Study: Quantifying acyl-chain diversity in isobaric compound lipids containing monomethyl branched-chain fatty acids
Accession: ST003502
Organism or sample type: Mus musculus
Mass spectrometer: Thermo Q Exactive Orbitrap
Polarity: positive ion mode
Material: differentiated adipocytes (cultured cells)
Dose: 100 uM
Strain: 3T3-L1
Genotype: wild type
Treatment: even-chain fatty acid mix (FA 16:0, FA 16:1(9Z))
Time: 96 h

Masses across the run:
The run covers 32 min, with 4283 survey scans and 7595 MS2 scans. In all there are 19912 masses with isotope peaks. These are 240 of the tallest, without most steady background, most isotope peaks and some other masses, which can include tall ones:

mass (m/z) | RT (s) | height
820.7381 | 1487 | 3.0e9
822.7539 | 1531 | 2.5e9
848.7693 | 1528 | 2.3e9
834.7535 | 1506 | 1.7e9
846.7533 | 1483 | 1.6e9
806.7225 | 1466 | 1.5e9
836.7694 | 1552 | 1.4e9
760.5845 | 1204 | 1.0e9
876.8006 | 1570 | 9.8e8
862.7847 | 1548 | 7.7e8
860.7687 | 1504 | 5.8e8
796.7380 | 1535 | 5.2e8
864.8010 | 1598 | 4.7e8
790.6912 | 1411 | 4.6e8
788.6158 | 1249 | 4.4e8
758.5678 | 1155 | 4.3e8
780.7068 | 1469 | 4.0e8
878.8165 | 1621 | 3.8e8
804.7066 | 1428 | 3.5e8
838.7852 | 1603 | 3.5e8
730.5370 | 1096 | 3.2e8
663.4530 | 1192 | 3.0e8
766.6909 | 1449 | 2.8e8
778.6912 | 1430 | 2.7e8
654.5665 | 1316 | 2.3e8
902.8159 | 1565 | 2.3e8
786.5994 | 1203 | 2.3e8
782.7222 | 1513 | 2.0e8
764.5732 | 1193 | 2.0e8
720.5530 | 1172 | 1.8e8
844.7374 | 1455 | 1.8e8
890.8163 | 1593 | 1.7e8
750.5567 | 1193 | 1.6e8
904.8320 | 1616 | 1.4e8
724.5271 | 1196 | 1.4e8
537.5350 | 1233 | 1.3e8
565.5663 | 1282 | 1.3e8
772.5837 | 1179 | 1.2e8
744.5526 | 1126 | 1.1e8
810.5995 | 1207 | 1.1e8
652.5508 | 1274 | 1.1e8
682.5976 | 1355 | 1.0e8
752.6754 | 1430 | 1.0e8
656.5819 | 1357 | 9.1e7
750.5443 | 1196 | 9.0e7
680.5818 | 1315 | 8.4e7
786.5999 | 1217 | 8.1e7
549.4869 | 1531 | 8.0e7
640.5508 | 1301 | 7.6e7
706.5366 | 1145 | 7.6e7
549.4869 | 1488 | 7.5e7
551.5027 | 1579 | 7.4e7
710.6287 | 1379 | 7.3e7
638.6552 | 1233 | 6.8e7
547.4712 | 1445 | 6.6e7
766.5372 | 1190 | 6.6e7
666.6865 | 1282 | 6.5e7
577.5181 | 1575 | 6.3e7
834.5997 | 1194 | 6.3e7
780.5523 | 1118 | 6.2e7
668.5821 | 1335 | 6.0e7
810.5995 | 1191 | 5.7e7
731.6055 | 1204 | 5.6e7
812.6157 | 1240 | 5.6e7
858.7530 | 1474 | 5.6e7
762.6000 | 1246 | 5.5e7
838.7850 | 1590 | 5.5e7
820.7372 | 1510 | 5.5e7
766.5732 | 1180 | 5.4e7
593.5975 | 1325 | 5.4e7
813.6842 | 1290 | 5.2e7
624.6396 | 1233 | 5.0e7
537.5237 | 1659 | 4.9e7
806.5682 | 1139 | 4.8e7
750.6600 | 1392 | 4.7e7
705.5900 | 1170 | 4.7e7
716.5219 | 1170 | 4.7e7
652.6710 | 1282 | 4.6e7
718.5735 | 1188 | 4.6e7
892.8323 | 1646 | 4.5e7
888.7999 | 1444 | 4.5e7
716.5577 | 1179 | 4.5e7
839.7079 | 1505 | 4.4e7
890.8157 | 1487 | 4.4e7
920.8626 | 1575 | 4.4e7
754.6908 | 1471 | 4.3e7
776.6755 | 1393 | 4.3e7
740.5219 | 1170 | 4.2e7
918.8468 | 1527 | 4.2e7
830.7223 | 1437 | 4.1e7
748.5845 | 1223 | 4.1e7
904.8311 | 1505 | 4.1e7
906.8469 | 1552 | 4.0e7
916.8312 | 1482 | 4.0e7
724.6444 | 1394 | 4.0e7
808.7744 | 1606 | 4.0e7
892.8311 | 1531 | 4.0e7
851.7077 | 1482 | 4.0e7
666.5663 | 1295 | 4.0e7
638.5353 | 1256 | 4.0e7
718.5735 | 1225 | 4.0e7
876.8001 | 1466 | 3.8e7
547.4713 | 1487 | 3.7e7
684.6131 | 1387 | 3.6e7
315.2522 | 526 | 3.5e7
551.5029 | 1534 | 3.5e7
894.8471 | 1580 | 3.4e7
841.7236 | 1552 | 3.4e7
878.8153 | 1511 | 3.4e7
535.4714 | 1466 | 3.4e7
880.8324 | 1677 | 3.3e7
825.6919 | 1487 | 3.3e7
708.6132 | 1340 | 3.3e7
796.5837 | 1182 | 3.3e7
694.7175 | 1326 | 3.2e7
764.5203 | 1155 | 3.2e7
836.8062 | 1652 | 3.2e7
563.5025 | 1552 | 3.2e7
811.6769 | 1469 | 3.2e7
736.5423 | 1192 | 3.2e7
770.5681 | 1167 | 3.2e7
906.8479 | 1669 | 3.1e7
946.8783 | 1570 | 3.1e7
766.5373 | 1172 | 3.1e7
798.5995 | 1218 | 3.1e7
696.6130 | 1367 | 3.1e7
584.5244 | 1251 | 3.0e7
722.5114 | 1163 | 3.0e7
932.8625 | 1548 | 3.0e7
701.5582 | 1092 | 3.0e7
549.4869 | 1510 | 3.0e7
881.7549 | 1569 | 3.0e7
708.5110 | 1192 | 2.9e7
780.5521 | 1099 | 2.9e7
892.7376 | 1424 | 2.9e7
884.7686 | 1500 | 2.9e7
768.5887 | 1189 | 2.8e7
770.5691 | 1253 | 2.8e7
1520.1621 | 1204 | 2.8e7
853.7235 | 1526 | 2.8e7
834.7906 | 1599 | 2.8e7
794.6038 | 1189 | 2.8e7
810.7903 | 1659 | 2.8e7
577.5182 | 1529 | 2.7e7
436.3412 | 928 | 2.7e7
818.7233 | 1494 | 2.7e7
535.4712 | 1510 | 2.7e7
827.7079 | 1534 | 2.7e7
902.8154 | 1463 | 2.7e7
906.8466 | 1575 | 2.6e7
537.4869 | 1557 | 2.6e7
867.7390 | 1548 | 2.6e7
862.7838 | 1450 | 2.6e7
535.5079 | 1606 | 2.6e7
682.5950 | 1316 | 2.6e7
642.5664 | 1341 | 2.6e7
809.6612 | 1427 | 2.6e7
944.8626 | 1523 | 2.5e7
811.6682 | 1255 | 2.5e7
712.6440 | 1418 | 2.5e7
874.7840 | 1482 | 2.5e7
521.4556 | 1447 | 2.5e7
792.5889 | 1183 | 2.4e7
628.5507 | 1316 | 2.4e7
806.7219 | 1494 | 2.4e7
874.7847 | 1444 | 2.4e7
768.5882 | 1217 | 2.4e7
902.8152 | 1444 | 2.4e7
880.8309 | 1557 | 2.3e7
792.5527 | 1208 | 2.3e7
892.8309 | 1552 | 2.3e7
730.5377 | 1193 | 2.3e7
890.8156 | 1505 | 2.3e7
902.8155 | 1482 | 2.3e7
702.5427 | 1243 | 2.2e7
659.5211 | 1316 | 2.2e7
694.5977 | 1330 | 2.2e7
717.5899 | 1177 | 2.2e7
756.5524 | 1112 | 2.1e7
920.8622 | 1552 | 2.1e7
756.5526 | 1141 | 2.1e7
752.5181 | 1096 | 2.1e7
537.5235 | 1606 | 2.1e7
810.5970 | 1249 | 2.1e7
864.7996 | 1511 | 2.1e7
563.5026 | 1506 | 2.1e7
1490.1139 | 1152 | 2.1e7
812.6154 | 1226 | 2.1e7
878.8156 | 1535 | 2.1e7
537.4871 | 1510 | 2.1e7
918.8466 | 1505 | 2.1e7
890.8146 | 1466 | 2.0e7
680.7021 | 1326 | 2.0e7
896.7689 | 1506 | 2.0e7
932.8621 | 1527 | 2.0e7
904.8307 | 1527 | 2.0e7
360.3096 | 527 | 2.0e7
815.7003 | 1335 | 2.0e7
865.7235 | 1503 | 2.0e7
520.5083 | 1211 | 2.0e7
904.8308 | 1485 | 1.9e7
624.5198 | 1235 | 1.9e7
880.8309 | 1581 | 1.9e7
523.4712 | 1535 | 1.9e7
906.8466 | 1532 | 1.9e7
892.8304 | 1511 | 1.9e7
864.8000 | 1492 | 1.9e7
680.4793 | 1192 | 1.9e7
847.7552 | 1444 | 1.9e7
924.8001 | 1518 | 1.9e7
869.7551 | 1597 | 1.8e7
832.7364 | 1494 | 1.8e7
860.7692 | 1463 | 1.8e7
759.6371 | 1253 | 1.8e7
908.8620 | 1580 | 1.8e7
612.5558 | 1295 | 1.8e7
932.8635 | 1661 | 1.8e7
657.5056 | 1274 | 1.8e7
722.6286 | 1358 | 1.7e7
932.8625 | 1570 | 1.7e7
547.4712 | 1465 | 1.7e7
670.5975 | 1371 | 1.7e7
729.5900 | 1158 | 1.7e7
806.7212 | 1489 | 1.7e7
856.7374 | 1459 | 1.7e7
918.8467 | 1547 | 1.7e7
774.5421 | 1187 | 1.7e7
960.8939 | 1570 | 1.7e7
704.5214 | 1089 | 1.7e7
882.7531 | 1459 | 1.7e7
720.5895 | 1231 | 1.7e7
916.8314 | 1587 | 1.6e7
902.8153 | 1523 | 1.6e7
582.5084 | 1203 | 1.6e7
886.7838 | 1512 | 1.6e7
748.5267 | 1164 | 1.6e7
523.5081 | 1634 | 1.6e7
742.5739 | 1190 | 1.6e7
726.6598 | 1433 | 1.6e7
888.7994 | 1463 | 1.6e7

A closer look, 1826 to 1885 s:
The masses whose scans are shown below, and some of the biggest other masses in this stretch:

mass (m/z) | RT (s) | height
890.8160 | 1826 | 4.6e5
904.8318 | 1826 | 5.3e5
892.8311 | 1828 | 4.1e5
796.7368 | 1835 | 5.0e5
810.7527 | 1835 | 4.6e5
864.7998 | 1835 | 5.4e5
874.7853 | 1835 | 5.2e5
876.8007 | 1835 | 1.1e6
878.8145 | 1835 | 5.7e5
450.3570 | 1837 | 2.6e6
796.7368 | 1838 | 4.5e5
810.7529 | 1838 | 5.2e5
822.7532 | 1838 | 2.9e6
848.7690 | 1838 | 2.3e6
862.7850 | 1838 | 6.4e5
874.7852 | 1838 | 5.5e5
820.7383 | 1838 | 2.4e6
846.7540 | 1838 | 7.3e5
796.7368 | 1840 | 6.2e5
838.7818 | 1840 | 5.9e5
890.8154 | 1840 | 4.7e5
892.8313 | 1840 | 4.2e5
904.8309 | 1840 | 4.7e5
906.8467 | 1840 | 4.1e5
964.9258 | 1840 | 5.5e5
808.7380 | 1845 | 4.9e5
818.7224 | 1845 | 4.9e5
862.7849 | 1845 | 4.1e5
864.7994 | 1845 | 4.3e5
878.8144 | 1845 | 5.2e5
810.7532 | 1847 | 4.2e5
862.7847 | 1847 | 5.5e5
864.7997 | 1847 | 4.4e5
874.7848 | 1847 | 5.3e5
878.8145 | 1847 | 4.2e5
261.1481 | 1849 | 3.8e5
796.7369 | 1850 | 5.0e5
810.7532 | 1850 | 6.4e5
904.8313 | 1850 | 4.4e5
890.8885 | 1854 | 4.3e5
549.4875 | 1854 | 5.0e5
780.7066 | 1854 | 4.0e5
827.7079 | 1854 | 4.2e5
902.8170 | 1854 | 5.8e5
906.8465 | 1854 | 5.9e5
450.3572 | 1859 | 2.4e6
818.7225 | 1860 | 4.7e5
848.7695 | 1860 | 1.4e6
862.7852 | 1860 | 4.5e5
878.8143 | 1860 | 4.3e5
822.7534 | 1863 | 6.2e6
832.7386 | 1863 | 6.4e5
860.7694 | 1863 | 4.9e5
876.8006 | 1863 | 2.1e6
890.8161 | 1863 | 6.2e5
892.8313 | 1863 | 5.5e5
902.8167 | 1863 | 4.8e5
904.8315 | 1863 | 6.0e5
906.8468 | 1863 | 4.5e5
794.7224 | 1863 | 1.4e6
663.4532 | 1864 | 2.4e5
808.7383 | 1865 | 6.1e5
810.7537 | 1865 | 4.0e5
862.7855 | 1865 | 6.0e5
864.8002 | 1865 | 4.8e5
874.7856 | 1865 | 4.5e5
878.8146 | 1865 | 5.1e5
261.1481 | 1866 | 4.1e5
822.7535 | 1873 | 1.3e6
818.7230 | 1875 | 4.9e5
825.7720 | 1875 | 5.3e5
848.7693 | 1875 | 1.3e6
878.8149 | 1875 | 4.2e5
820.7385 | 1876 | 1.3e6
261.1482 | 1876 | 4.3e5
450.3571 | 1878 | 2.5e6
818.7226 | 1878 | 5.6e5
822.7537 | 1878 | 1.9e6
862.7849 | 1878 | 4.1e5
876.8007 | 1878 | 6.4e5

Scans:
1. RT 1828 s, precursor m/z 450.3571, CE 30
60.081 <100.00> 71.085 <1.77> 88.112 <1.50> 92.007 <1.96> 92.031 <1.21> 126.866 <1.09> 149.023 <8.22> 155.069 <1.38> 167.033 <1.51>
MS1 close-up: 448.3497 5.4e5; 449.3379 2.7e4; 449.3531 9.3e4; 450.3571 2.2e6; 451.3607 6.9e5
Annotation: Composition C27H48NO4+; not identified further. Confidence 0.97.
Assigned peaks: m/z 60.081 C3H10N+ | m/z 149.023 C8H5O3+

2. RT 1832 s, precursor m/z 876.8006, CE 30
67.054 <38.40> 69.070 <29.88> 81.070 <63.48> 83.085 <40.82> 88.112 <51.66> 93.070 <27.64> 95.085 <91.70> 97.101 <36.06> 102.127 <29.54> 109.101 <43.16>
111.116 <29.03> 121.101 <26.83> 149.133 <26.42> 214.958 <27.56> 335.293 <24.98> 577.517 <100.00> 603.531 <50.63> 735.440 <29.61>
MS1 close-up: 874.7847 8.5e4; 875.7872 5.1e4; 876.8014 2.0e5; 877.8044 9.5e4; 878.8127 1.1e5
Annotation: Composition C55H106NO6+; not identified further. Confidence 1.00. Class: Glycerolipids.
Assigned peaks: m/z 67.054 C5H7+ | m/z 69.070 C5H9+ | m/z 81.070 C6H9+ | m/z 83.085 C6H11+ | m/z 93.070 C7H9+ | m/z 95.085 C7H11+ | m/z 97.101 C7H13+ | m/z 109.101 C8H13+ | m/z 111.116 C8H15+ | m/z 121.101 C9H13+ | m/z 149.133 C11H17+ | m/z 335.293 C22H39O2+ | m/z 577.517 C37H69O4+ | m/z 603.531 C39H71O4+

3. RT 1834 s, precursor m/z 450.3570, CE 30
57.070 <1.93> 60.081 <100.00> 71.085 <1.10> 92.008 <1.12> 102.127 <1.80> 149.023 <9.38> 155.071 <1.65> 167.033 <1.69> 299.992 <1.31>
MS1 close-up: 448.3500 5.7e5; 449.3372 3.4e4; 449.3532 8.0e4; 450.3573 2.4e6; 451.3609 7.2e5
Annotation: Composition C27H48NO4+; not identified further. Confidence 0.97.
Assigned peaks: m/z 60.081 C3H10N+ | m/z 149.023 C8H5O3+

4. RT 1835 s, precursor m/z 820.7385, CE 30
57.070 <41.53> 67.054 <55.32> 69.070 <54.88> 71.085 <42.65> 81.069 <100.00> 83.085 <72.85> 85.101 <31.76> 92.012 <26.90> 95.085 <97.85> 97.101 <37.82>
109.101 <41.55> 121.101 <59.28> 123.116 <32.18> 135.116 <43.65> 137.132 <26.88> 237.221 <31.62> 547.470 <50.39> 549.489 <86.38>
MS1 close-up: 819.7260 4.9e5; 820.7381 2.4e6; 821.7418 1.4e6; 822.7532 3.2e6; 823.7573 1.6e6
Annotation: triacylglycerol; TG 48:2; C51H94O6; [M+NH4]+.
Assigned peaks: m/z 57.070 C4H9+ | m/z 67.054 C5H7+ | m/z 69.070 C5H9+ | m/z 71.085 C5H11+ | m/z 81.069 C6H9+ | m/z 83.085 C6H11+ | m/z 85.101 C6H13+ | m/z 95.085 C7H11+ | m/z 97.101 C7H13+ | m/z 109.101 C8H13+ | m/z 121.101 C9H13+ | m/z 123.116 C9H15+ | m/z 135.116 C10H15+ | m/z 137.132 C10H17+ | m/z 237.221 C16H29O+ | m/z 547.470 C35H63O4+

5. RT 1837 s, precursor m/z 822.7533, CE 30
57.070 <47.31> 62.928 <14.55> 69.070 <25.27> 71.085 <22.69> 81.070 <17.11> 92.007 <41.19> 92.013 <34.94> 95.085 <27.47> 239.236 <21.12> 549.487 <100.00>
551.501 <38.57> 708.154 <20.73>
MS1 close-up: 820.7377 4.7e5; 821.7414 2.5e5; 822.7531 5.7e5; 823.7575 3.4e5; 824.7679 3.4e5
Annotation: Composition C51H100NO6+; not identified further. Confidence 1.00. Class: Glycerolipids.
Assigned peaks: m/z 57.070 C4H9+ | m/z 69.070 C5H9+ | m/z 71.085 C5H11+ | m/z 81.070 C6H9+ | m/z 95.085 C7H11+ | m/z 239.236 C16H31O+ | m/z 549.487 C35H65O4+ | m/z 551.501 C35H67O4+

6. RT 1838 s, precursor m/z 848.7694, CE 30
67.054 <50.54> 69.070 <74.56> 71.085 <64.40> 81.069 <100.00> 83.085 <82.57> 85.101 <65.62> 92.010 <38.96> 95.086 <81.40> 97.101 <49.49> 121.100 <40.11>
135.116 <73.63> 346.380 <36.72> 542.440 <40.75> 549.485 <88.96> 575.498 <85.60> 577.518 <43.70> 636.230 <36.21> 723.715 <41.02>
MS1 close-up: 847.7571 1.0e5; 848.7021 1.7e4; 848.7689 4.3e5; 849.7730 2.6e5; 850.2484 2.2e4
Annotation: Composition C53H102NO6+; not identified further. Confidence 1.00. Class: Glycerolipids.
Assigned peaks: m/z 67.054 C5H7+ | m/z 69.070 C5H9+ | m/z 71.085 C5H11+ | m/z 81.069 C6H9+ | m/z 83.085 C6H11+ | m/z 85.101 C6H13+ | m/z 95.086 C7H11+ | m/z 97.101 C7H13+ | m/z 121.100 C9H13+ | m/z 135.116 C10H15+ | m/z 542.440 C31H60NO6+ | m/z 549.485 C35H65O4+ | m/z 577.518 C37H69O4+

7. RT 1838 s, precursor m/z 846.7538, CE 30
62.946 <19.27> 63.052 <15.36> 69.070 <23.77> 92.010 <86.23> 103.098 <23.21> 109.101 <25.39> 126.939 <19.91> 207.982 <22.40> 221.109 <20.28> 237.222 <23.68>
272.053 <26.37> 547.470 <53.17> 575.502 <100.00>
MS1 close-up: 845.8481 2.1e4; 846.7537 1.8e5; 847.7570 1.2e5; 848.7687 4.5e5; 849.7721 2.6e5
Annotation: Composition C53H100NO6+; not identified further. Confidence 1.00. Class: Glycerolipids.
Assigned peaks: m/z 69.070 C5H9+ | m/z 109.101 C8H13+ | m/z 547.470 C35H63O4+ | m/z 575.502 C37H67O4+

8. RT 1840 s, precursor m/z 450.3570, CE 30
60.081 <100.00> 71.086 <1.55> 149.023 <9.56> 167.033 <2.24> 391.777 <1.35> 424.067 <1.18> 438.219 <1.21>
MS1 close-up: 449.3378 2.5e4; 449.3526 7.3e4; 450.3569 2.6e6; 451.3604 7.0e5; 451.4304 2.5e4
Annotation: Composition C27H48NO4+; not identified further. Confidence 0.97.
Assigned peaks: m/z 60.081 C3H10N+ | m/z 149.023 C8H5O3+

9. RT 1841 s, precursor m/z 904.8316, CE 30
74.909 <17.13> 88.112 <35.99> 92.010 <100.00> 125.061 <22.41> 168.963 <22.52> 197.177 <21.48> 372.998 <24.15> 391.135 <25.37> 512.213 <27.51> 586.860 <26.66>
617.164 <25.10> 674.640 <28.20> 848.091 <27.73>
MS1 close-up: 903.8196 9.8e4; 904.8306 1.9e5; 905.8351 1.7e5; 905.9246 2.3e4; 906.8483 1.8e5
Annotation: Tentative composition C57H110NO6+.

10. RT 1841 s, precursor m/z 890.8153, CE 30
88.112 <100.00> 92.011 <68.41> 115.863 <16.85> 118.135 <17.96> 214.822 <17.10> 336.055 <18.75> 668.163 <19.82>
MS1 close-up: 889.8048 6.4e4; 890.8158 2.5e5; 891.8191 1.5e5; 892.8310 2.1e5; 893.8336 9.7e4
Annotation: Tentative composition C56H108NO6+. Confidence 0.81.

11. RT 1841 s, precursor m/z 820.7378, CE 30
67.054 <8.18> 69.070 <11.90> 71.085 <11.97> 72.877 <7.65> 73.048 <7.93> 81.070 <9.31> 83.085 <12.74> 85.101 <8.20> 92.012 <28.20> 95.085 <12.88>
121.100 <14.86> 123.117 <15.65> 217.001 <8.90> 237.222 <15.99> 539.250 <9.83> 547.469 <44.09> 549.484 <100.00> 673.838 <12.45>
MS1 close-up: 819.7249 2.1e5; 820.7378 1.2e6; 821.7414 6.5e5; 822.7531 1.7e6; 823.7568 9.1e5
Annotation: [M+NH4]+ of TG 48:2, C51H94O6 (rule-based lipid annotation). Only the total of carbons and double bonds is known.
Assigned peaks: m/z 67.054 C5H7+ | m/z 69.070 C5H9+ | m/z 71.085 C5H11+ | m/z 81.070 C6H9+ | m/z 83.085 C6H11+ | m/z 85.101 C6H13+ | m/z 95.085 C7H11+ | m/z 121.100 C9H13+ | m/z 123.117 C9H15+ | m/z 547.469 C35H63O4+

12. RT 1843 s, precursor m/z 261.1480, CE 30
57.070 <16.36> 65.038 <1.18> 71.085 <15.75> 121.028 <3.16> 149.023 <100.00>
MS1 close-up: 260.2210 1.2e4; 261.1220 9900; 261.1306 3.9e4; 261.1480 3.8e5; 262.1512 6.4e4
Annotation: Composition C16H21O3+; not identified further. Confidence 1.00. Class: Benzene and substituted derivatives.
Assigned peaks: m/z 57.070 C4H9+ | m/z 71.085 C5H11+ | m/z 149.023 C8H5O3+

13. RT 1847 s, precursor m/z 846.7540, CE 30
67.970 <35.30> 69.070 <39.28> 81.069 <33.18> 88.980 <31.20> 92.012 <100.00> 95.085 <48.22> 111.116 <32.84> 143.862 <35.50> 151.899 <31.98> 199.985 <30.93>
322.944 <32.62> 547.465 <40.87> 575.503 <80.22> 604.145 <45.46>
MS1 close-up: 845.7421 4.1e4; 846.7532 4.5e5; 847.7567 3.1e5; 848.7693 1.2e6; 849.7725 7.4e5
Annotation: Tentative composition C53H100NO6+. Confidence 0.84. Class: Glycerolipids.
Assigned peaks: m/z 69.070 C5H9+ | m/z 81.069 C6H9+ | m/z 95.085 C7H11+ | m/z 111.116 C8H15+ | m/z 575.503 C37H67O4+

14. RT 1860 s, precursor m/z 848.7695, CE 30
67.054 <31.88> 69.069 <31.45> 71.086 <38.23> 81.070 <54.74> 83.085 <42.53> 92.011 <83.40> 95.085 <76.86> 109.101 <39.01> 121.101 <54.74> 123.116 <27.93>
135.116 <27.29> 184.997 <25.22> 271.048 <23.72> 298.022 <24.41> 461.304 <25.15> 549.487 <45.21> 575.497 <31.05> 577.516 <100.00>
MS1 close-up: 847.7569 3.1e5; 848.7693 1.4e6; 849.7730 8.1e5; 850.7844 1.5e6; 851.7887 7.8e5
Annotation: Composition C53H102NO6+; not identified further. Confidence 1.00. Class: Glycerolipids.
Assigned peaks: m/z 67.054 C5H7+ | m/z 69.069 C5H9+ | m/z 71.086 C5H11+ | m/z 81.070 C6H9+ | m/z 83.085 C6H11+ | m/z 95.085 C7H11+ | m/z 109.101 C8H13+ | m/z 121.101 C9H13+ | m/z 123.116 C9H15+ | m/z 135.116 C10H15+ | m/z 549.487 C35H65O4+ | m/z 577.516 C37H69O4+

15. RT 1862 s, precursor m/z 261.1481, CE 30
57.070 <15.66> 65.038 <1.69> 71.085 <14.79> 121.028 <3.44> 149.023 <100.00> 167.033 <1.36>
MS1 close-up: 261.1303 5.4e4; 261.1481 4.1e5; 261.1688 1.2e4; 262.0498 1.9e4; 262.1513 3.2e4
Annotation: Composition C16H21O3+; not identified further. Confidence 1.00. Class: Benzene and substituted derivatives.
Assigned peaks: m/z 57.070 C4H9+ | m/z 71.085 C5H11+ | m/z 149.023 C8H5O3+

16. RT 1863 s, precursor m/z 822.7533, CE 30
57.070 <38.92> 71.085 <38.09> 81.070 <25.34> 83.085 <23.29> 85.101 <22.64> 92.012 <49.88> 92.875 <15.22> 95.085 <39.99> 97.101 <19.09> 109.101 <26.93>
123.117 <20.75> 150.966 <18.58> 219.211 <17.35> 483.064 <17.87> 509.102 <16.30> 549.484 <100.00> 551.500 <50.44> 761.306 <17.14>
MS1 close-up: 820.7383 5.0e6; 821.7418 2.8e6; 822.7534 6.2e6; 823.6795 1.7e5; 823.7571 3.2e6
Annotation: Lipid: TG 48:1 (C51H96O6, [M+NH4]+).
Assigned peaks: m/z 57.070 C4H9+ | m/z 71.085 C5H11+ | m/z 81.070 C6H9+ | m/z 83.085 C6H11+ | m/z 85.101 C6H13+ | m/z 95.085 C7H11+ | m/z 97.101 C7H13+ | m/z 109.101 C8H13+ | m/z 123.117 C9H15+ | m/z 219.211 C16H27+ | m/z 551.500 C35H67O4+

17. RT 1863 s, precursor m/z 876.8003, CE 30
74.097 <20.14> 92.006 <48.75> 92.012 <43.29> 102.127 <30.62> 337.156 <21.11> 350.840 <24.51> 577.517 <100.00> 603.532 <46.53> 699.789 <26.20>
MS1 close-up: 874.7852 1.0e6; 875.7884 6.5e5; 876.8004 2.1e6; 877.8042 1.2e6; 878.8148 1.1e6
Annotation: Composition C55H106NO6+; not identified further. Confidence 0.94. Class: Glycerolipids.
Assigned peaks: m/z 577.517 C37H69O4+ | m/z 603.532 C39H71O4+

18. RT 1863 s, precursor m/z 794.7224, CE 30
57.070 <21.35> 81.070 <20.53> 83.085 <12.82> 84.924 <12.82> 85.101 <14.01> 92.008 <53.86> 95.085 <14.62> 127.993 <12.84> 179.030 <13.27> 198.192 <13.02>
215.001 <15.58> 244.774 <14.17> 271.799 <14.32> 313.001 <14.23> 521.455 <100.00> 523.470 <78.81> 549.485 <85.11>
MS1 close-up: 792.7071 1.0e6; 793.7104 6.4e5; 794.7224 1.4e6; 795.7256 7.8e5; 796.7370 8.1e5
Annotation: [M+NH4]+ of TG 46:1, C49H92O6 (rule-based lipid annotation). Only the total of carbons and double bonds is known.
Assigned peaks: m/z 57.070 C4H9+ | m/z 81.070 C6H9+ | m/z 83.085 C6H11+ | m/z 85.101 C6H13+ | m/z 95.085 C7H11+ | m/z 521.455 C33H61O4+ | m/z 523.470 C33H63O4+ | m/z 549.485 C35H65O4+

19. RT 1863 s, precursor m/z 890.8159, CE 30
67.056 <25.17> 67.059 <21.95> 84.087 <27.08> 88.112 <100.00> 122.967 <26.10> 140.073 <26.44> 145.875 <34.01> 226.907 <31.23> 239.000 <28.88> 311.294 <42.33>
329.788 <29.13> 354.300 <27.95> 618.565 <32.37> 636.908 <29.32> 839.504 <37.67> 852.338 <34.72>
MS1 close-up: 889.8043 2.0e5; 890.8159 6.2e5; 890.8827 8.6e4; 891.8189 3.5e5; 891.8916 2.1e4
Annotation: Tentative composition C56H108NO6+. Some main peaks are unassigned, so the spectrum may be mixed.

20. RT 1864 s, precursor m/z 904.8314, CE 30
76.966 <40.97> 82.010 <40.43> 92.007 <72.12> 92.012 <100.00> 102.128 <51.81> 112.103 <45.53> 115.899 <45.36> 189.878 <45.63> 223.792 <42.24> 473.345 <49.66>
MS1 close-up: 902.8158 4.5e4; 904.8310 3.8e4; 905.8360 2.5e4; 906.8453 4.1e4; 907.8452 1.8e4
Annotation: Tentative composition C57H110NO6+. Some main peaks are unassigned, so the spectrum may be mixed.

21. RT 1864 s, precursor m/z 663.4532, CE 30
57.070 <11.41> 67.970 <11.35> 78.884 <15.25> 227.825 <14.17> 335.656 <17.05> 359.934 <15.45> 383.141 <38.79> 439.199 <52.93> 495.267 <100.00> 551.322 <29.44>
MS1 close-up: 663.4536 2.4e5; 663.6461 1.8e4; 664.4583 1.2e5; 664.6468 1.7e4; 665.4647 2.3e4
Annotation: Tentative composition C42H64O4P+. The call may need more than this one scan.

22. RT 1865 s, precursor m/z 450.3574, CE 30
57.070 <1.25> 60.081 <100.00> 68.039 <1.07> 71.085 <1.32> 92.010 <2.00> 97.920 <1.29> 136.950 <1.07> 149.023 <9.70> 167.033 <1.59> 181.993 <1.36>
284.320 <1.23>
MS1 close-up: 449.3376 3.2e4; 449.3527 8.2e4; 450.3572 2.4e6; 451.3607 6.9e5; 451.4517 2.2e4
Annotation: Composition C27H48NO4+; not identified further. Confidence 0.97.
Assigned peaks: m/z 60.081 C3H10N+ | m/z 149.023 C8H5O3+

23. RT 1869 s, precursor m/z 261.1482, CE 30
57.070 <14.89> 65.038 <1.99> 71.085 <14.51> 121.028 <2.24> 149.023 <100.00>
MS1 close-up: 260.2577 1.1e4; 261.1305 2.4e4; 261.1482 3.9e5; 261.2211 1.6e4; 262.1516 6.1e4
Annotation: Composition C16H21O3+; not identified further. Confidence 1.00. Class: Benzene and substituted derivatives.
Assigned peaks: m/z 57.070 C4H9+ | m/z 71.085 C5H11+ | m/z 149.023 C8H5O3+

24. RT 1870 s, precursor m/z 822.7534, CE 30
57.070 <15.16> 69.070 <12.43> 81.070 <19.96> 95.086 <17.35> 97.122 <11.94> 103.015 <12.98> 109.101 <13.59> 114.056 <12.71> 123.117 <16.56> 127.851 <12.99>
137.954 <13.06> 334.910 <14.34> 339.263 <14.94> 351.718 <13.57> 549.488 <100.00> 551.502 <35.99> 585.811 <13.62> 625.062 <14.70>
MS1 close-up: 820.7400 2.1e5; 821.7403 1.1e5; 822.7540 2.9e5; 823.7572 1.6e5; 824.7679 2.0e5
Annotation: Composition C51H100NO6+; not identified further. Confidence 1.00. Class: Glycerolipids.
Assigned peaks: m/z 57.070 C4H9+ | m/z 69.070 C5H9+ | m/z 81.070 C6H9+ | m/z 95.086 C7H11+ | m/z 109.101 C8H13+ | m/z 123.117 C9H15+ | m/z 549.488 C35H65O4+ | m/z 551.502 C35H67O4+

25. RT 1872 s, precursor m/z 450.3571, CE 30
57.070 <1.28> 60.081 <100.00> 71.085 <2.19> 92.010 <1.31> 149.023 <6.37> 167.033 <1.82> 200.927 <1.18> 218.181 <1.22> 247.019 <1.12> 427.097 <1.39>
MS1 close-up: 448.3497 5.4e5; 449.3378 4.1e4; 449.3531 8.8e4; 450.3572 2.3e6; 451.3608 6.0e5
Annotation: Composition C27H48NO4+; not identified further. Confidence 0.97.
Assigned peaks: m/z 60.081 C3H10N+ | m/z 149.023 C8H5O3+

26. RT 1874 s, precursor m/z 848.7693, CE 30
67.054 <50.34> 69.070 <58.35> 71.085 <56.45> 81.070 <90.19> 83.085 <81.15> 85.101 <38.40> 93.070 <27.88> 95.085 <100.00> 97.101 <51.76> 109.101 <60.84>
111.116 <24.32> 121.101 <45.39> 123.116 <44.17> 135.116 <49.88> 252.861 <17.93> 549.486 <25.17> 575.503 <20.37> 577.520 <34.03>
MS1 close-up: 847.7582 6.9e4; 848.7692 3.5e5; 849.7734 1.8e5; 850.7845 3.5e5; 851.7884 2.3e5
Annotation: Level 3: TG 50:2 | C53H98O6 | [M+NH4]+. Sum composition; the individual chains are not resolved.
Assigned peaks: m/z 67.054 C5H7+ | m/z 69.070 C5H9+ | m/z 71.085 C5H11+ | m/z 81.070 C6H9+ | m/z 83.085 C6H11+ | m/z 85.101 C6H13+ | m/z 93.070 C7H9+ | m/z 95.085 C7H11+ | m/z 97.101 C7H13+ | m/z 109.101 C8H13+ | m/z 111.116 C8H15+ | m/z 121.101 C9H13+ | m/z 123.116 C9H15+ | m/z 135.116 C10H15+ | m/z 549.486 C35H65O4+ | m/z 575.503 C37H67O4+

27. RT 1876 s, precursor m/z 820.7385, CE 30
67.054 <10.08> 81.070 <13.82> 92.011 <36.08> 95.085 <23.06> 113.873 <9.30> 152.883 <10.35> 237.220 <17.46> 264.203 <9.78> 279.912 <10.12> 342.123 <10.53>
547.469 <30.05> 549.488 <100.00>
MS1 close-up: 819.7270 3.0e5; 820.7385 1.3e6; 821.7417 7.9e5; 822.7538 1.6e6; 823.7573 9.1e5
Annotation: Level 3: TG 48:2 | C51H94O6 | [M+NH4]+.
Assigned peaks: m/z 67.054 C5H7+ | m/z 81.070 C6H9+ | m/z 95.085 C7H11+ | m/z 237.220 C16H29O+ | m/z 547.469 C35H63O4+ | m/z 549.488 C35H65O4+

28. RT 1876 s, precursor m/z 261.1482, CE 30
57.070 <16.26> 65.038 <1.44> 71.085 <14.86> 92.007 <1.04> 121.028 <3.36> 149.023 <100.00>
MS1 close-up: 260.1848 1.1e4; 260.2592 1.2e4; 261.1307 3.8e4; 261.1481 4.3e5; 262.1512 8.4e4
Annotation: Composition C16H21O3+; not identified further. Confidence 1.00. Class: Benzene and substituted derivatives.
Assigned peaks: m/z 57.070 C4H9+ | m/z 71.085 C5H11+ | m/z 149.023 C8H5O3+

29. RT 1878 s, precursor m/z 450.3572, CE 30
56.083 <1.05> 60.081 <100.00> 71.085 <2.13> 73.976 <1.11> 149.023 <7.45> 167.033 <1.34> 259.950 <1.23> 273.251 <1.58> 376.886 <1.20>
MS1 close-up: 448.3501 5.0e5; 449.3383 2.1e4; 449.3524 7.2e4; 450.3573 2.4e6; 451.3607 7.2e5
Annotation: Composition C27H48NO4+; not identified further. Confidence 0.97.
Assigned peaks: m/z 60.081 C3H10N+ | m/z 149.023 C8H5O3+

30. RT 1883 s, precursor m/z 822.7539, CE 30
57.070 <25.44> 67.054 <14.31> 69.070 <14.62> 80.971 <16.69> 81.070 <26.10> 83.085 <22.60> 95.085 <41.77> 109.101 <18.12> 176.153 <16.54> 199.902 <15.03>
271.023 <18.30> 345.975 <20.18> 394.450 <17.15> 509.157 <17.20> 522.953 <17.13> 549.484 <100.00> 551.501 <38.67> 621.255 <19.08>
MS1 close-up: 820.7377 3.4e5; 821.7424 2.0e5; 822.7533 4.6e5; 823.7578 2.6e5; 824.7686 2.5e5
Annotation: triacylglycerol; TG 48:1; C51H96O6; [M+NH4]+.
Assigned peaks: m/z 57.070 C4H9+ | m/z 67.054 C5H7+ | m/z 69.070 C5H9+ | m/z 81.070 C6H9+ | m/z 83.085 C6H11+ | m/z 95.085 C7H11+ | m/z 109.101 C8H13+ | m/z 551.501 C35H67O4+

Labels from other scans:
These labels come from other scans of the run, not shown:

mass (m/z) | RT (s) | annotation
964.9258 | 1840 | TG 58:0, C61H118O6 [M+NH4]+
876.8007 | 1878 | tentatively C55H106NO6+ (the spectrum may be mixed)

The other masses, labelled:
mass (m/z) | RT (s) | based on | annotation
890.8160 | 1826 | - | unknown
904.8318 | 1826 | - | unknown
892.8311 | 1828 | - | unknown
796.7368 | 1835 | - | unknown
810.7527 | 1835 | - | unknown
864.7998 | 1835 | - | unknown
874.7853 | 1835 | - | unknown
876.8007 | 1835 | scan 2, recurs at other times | C55H106NO6+ (perhaps background, or a peak's tail)
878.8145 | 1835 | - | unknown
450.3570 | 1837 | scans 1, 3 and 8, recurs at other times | C27H48NO4+ (perhaps background, or a peak's tail)
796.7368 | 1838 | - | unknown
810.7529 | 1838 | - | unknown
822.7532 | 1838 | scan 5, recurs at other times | C51H100NO6+ (perhaps background, or a peak's tail)
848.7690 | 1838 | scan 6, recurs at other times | C53H102NO6+ (perhaps background, or a peak's tail)
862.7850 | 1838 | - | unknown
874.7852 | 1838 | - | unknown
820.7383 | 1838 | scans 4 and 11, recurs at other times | TG 48:2, C51H94O6 [M+NH4]+ (perhaps background, or a peak's tail)
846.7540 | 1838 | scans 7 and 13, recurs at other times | C53H100NO6+ (perhaps background, or a peak's tail)
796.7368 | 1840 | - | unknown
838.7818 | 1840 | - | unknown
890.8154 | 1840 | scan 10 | tentatively C56H108NO6+
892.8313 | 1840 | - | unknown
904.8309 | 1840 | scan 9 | tentatively C57H110NO6+
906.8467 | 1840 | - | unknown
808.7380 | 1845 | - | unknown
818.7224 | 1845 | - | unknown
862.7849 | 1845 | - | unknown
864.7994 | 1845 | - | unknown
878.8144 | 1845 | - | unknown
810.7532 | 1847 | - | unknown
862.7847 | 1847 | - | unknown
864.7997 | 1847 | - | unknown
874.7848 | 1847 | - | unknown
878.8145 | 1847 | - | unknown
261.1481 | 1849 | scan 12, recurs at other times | C16H21O3+ (perhaps background, or a peak's tail)
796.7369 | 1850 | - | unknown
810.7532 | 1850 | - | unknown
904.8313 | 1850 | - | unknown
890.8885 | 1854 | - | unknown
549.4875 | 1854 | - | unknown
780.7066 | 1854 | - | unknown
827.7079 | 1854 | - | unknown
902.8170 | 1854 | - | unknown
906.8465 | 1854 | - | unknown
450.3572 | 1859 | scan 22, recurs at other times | C27H48NO4+ (perhaps background, or a peak's tail)
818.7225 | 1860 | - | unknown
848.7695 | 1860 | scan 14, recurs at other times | C53H102NO6+ (perhaps background, or a peak's tail)
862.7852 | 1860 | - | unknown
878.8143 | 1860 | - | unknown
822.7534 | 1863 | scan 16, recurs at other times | TG 48:1, C51H96O6 [M+NH4]+ (perhaps background, or a peak's tail)
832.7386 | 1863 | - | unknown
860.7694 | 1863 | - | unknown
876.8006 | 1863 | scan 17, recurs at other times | C55H106NO6+ (perhaps background, or a peak's tail)
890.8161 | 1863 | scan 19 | tentatively C56H108NO6+ (the spectrum may be mixed)
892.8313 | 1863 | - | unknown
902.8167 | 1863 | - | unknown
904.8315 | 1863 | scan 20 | tentatively C57H110NO6+ (the spectrum may be mixed)
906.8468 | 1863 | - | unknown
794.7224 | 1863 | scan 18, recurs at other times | TG 46:1, C49H92O6 [M+NH4]+ (perhaps background, or a peak's tail)
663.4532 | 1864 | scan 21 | tentatively C42H64O4P+
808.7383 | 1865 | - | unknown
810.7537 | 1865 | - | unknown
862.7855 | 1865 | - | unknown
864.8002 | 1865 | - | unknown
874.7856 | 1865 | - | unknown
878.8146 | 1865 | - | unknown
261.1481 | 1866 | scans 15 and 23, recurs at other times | C16H21O3+ (perhaps background, or a peak's tail)
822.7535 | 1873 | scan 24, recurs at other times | C51H100NO6+ (perhaps background, or a peak's tail)
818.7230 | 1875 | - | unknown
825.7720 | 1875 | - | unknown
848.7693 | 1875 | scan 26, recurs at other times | TG 50:2, C53H98O6 [M+NH4]+ (perhaps background, or a peak's tail)
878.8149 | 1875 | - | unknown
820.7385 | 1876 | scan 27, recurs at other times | TG 48:2, C51H94O6 [M+NH4]+ (perhaps background, or a peak's tail)
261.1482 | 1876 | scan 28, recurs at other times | C16H21O3+ (perhaps background, or a peak's tail)
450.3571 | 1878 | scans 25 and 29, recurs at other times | C27H48NO4+ (perhaps background, or a peak's tail)
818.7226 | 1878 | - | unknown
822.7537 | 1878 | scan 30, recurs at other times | TG 48:1, C51H96O6 [M+NH4]+ (perhaps background, or a peak's tail)
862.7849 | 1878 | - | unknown